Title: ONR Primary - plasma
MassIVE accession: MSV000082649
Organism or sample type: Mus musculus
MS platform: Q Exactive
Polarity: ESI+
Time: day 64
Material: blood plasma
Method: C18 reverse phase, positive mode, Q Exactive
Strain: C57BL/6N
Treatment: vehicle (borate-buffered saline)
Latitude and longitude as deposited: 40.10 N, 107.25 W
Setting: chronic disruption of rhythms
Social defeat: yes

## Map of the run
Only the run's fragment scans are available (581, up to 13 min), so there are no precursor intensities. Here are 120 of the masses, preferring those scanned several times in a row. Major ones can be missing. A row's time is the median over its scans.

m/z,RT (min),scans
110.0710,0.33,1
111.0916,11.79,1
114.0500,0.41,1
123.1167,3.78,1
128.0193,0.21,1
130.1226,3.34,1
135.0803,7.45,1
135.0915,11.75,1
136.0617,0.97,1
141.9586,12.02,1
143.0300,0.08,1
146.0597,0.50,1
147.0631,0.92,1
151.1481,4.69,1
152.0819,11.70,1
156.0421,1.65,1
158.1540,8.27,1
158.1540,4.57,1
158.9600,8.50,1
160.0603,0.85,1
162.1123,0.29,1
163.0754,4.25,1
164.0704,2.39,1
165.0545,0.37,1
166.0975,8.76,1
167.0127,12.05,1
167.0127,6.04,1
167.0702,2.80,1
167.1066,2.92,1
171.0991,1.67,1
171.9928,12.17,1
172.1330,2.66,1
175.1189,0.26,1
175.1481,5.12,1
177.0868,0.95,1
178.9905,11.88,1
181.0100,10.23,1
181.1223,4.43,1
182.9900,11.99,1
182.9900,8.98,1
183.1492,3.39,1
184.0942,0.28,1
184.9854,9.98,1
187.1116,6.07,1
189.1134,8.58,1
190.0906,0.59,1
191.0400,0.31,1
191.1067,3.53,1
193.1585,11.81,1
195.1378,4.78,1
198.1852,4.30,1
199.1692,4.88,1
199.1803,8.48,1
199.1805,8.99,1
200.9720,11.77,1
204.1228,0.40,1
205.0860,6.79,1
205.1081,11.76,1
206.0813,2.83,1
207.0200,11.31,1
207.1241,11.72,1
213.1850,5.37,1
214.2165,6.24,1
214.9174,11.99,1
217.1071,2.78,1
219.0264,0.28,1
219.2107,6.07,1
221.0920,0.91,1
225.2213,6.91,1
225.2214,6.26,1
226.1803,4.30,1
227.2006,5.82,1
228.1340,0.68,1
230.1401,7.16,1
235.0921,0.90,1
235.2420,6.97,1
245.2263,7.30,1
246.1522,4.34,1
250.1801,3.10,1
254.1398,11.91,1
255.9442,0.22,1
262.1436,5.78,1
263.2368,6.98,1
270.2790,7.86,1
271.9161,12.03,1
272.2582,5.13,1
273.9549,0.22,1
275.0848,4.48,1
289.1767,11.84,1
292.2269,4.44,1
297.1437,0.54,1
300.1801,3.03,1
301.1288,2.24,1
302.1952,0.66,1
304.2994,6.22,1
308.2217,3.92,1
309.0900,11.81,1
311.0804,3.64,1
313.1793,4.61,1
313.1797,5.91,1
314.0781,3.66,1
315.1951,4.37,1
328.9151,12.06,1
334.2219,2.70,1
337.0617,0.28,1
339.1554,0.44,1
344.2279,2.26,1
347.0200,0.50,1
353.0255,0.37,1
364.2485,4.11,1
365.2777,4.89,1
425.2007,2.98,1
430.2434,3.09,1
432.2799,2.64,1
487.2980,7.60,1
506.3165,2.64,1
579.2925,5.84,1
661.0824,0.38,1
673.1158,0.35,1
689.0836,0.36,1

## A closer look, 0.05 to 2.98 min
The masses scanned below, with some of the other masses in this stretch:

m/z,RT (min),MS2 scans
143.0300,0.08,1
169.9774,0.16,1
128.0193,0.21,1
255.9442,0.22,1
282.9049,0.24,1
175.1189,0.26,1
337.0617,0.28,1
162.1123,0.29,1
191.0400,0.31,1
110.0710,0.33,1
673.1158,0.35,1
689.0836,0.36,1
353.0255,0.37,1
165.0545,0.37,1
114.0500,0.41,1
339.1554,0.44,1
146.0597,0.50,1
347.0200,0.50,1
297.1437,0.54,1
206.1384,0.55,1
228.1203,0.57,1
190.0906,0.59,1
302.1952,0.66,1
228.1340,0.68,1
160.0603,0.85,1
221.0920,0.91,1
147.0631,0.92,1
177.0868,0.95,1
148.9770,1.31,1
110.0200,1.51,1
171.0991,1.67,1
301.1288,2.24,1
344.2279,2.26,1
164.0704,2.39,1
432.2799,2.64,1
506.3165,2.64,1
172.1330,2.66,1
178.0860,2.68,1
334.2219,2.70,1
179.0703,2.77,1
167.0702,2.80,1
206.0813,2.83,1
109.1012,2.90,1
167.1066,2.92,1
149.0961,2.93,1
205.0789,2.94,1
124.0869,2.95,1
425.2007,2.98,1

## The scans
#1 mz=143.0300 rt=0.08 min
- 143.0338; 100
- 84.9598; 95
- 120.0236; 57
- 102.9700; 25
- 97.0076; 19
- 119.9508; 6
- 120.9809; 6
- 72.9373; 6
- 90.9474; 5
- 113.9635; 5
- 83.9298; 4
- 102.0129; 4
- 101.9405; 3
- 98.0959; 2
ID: Reads as inorganic or metal-containing ion. Confidence 0.80.

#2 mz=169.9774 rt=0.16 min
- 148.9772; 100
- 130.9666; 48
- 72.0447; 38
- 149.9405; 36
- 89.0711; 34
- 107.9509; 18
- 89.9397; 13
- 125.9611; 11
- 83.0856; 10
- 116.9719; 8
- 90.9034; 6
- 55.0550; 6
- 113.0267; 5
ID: Reads as inorganic or metal-containing ion. Confidence 0.80.

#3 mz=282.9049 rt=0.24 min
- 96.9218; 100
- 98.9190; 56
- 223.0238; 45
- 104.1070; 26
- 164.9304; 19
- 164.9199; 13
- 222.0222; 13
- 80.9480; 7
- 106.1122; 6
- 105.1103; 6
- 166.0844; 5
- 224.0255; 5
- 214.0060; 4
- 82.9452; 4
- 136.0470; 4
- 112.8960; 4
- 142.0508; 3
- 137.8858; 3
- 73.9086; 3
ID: Reads as inorganic or metal-containing ion. A better scan would help confirm this. Confidence 0.76.

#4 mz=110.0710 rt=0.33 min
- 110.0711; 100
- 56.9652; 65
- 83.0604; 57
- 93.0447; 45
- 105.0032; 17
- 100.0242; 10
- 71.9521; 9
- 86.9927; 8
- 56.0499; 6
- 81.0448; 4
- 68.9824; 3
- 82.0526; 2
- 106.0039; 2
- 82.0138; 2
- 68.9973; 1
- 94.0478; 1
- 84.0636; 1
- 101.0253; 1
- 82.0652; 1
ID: Ion C5H8N3+, likely [M+H]+ of C5H7N3; structure open.

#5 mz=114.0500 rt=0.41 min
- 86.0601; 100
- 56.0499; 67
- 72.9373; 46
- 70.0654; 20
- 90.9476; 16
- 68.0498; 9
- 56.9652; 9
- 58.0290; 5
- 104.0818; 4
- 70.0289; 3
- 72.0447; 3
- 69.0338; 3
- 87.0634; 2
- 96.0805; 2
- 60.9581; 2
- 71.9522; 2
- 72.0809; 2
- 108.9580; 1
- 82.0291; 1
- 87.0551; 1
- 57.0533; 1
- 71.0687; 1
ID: Unknown.

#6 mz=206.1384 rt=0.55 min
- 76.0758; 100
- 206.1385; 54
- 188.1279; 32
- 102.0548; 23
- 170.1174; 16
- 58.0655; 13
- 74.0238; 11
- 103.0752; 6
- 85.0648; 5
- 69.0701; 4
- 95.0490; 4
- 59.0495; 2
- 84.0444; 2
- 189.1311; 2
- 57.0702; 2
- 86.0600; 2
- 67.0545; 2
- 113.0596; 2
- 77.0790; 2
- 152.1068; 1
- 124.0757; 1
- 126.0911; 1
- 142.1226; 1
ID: Level 2: Dexpanthenol | C9H19NO4 | [M+H]+ | CC(C)(CO)C(O)C(=O)NCCCO Regioisomers cannot be ruled out by MS2. Class: Fatty Acyls.
Peak formulas, by exact mass:
- 57.0702: C4H9+
- 58.0655: C3H8N+
- 59.0495: C3H7O+
- 67.0545: C5H7+
- 69.0701: C5H9+
- 74.0238: C2H4NO2+
- 76.0758: C3H10NO+
- 84.0444: C4H6NO+
- 85.0648: C5H9O+
- 86.0600: C4H8NO+
- 95.0490: C6H7O+
- 102.0548: C4H8NO2+ from *C(=O)NCCCO
- 103.0752: C5H11O2+ from *C(O)C(C)(C)CO
- 113.0596: C6H9O2+
- 124.0757: C7H10NO+
- 126.0911: C7H12NO+
- 142.1226: C8H16NO+
- 152.1068: C9H14NO+
- 170.1174: C9H16NO2+
- 188.1279: C9H18NO3+
- 206.1385: C9H20NO4+ precursor

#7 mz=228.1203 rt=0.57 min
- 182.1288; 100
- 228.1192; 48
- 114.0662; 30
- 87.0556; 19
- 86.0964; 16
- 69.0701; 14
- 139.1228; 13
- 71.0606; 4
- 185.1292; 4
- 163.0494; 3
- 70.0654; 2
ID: Elutes with scan 6, and together they fit one molecule, C9H19NO4, as [M+H]+ there and [M+Na]+ here. So this ion is probably C9H19NNaO4+.

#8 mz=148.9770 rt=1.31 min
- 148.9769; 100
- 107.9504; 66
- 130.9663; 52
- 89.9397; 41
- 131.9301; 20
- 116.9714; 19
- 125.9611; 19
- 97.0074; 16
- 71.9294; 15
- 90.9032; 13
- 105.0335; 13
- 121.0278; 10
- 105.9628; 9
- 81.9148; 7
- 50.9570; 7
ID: Reads as inorganic or metal-containing ion. Confidence 0.80.

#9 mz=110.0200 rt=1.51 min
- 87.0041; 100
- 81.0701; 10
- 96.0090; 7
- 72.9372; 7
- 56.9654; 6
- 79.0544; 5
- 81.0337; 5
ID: Reads as inorganic or metal-containing ion. A better scan would help confirm this. Confidence 0.90.

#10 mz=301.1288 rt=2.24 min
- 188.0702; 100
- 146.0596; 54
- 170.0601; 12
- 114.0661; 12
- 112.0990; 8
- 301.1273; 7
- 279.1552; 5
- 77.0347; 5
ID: Ranked ion formulas (unconfirmed): C15H17N4O3+, score 0.76. The first would be C15H16N4O3 as [M+H]+. Assuming C15H17N4O3+: fragments: 188.0702 C11H10NO2+, 170.0601 C11H8NO+, 146.0596 C9H8NO+, 114.0661 C4H8N3O+.

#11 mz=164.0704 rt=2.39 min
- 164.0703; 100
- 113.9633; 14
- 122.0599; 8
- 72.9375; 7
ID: Ion formula probably C9H10NO2+.

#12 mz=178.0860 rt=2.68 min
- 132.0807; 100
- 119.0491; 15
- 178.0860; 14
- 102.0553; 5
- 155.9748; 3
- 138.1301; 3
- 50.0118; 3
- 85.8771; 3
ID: Ion C10H12NO2+, likely [M+H]+ of C10H11NO2; structure open. Confidence 0.94.
Structure candidates for C10H11NO2 [M+H]+, most likely first:
- 1,2,3,4-Tetrahydroisoquinoline-3-carboxylic acid, O=C(O)C1Cc2ccccc2CN1: 0.12
- O=C(O)C1NCCc2ccccc21: 0.03
- something else: 0.85
Peak formulas, by exact mass:
- 102.0553: C4H8NO2+
- 119.0491: C8H7O+
- 132.0807: C9H10N+
- 178.0860: C10H12NO2+ precursor

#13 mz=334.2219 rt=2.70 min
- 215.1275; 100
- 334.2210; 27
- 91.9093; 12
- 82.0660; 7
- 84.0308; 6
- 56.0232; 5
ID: Ranked ion formulas (unconfirmed): C16H32NO6+, score 0.29.

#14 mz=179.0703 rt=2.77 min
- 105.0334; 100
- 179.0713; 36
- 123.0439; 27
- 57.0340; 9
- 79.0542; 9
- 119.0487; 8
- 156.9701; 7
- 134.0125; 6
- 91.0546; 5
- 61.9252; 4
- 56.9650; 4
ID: Ion formula C10H11O3+; adduct and structure open. Confidence 1.00. Class: Benzene and substituted derivatives.
Peak formulas, by exact mass:
- 57.0340: C3H5O+
- 79.0542: C6H7+
- 91.0546: C7H7+
- 105.0334: C7H5O+
- 119.0487: C8H7O+
- 123.0439: C7H7O2+
- 179.0713: C10H11O3+ precursor

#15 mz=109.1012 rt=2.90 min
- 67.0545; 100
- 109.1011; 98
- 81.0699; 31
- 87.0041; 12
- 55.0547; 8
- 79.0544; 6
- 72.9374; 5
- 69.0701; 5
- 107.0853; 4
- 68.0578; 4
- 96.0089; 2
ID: Ion formula C8H13+; adduct and structure open. Confidence 1.00.
Peak formulas, by exact mass:
- 55.0547: C4H7+
- 67.0545: C5H7+
- 69.0701: C5H9+
- 79.0544: C6H7+
- 81.0699: C6H9+
- 109.1011: C8H13+ precursor

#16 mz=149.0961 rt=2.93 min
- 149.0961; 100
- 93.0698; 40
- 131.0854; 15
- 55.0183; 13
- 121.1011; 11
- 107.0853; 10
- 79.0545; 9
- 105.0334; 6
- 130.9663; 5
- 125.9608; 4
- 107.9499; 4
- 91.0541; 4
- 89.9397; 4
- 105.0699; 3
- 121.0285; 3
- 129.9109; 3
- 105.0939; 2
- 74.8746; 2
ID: Ion formula C10H13O+; adduct and structure open. Confidence 1.00.
Peak formulas, by exact mass:
- 55.0183: C3H3O+
- 79.0545: C6H7+
- 91.0541: C7H7+
- 93.0698: C7H9+
- 105.0334: C7H5O+
- 105.0699: C8H9+
- 107.0853: C8H11+
- 121.1011: C9H13+
- 131.0854: C10H11+
- 149.0961: C10H13O+ precursor

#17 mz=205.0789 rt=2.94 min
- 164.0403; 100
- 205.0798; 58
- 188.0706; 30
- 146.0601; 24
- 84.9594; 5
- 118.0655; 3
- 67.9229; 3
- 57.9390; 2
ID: Ion C11H13N2S+, likely [M+H]+ of C11H12N2S; structure open. Confidence 0.86.
Structure candidates for C11H12N2S [M+H]+, most likely first:
- 1-methyl-2-prop-2-enylsulfanylbenzimidazole, C=CCSc1nc2ccccc2n1C: 0.07
- 6-methyl-2-prop-2-enylsulfanyl-1H-benzimidazole, C=CCSc1nc2ccc(C)cc2[nH]1: 0.05
- 6-methyl-3-prop-2-enyl-1,3-benzothiazol-2-imine, C=CCn1c(=N)sc2cc(C)ccc21: 0.03
- something else: 0.85
Peak formulas, by exact mass:
- 164.0403: C8H8N2S+•
- 205.0798: C11H13N2S+ precursor

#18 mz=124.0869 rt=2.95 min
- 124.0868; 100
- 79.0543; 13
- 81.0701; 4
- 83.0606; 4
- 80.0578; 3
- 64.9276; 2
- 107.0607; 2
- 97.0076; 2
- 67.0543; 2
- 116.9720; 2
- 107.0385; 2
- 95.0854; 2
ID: Ion C6H10N3+, likely [M+H]+ of C6H9N3; structure open.

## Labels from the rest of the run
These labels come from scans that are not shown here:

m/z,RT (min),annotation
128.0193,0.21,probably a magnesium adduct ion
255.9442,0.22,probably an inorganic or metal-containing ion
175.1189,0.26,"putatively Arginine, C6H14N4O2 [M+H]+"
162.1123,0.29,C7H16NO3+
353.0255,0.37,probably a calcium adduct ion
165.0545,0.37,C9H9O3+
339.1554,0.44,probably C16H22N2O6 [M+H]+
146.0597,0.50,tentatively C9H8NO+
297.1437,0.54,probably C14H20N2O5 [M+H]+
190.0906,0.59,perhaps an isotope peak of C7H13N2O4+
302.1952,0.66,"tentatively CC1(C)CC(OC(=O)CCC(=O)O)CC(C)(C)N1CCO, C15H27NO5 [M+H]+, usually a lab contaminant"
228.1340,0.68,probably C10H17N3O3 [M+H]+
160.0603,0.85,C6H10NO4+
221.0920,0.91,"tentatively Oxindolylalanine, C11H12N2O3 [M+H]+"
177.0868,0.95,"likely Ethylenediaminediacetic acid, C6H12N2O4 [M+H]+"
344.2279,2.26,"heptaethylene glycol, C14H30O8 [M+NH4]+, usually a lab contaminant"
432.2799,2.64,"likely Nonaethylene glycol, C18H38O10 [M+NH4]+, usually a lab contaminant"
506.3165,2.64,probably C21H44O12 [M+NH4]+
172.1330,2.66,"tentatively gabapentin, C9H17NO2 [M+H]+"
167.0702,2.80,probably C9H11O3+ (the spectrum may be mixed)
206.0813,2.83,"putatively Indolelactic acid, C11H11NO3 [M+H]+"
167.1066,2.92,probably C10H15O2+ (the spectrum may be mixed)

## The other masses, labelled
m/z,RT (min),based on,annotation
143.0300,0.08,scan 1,probably an inorganic or metal-containing ion
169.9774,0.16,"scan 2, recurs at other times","probably an inorganic or metal-containing ion (perhaps background, or a peak's tail)"
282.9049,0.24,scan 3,probably an inorganic or metal-containing ion
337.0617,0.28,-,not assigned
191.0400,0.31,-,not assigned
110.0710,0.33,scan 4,probably C5H7N3 [M+H]+
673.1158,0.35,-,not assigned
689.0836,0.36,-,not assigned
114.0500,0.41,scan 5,not assigned
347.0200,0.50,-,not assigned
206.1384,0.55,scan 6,"putatively Dexpanthenol, C9H19NO4 [M+H]+"
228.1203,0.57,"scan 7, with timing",probably [M+Na]+ of the molecule that gives 206.1384 (putatively Dexpanthenol)
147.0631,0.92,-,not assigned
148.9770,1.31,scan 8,probably an inorganic or metal-containing ion
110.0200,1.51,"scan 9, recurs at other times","probably an inorganic or metal-containing ion (perhaps background, or a peak's tail)"
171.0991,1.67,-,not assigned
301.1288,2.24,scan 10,not assigned
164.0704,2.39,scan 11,tentatively C9H10NO2+
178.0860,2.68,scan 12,probably C10H11NO2 [M+H]+
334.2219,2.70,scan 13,not assigned
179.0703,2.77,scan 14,C10H11O3+
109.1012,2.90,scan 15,C8H13+
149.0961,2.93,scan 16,C10H13O+
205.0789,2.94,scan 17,probably C11H12N2S [M+H]+
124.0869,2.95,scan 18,probably C6H9N3 [M+H]+
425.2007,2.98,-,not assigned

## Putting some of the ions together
- At 0.55 min, 2 masses probably come from one molecule, putatively Dexpanthenol (C9H19NO4): 206.1384 [M+H]+ and 228.1203 [M+Na]+.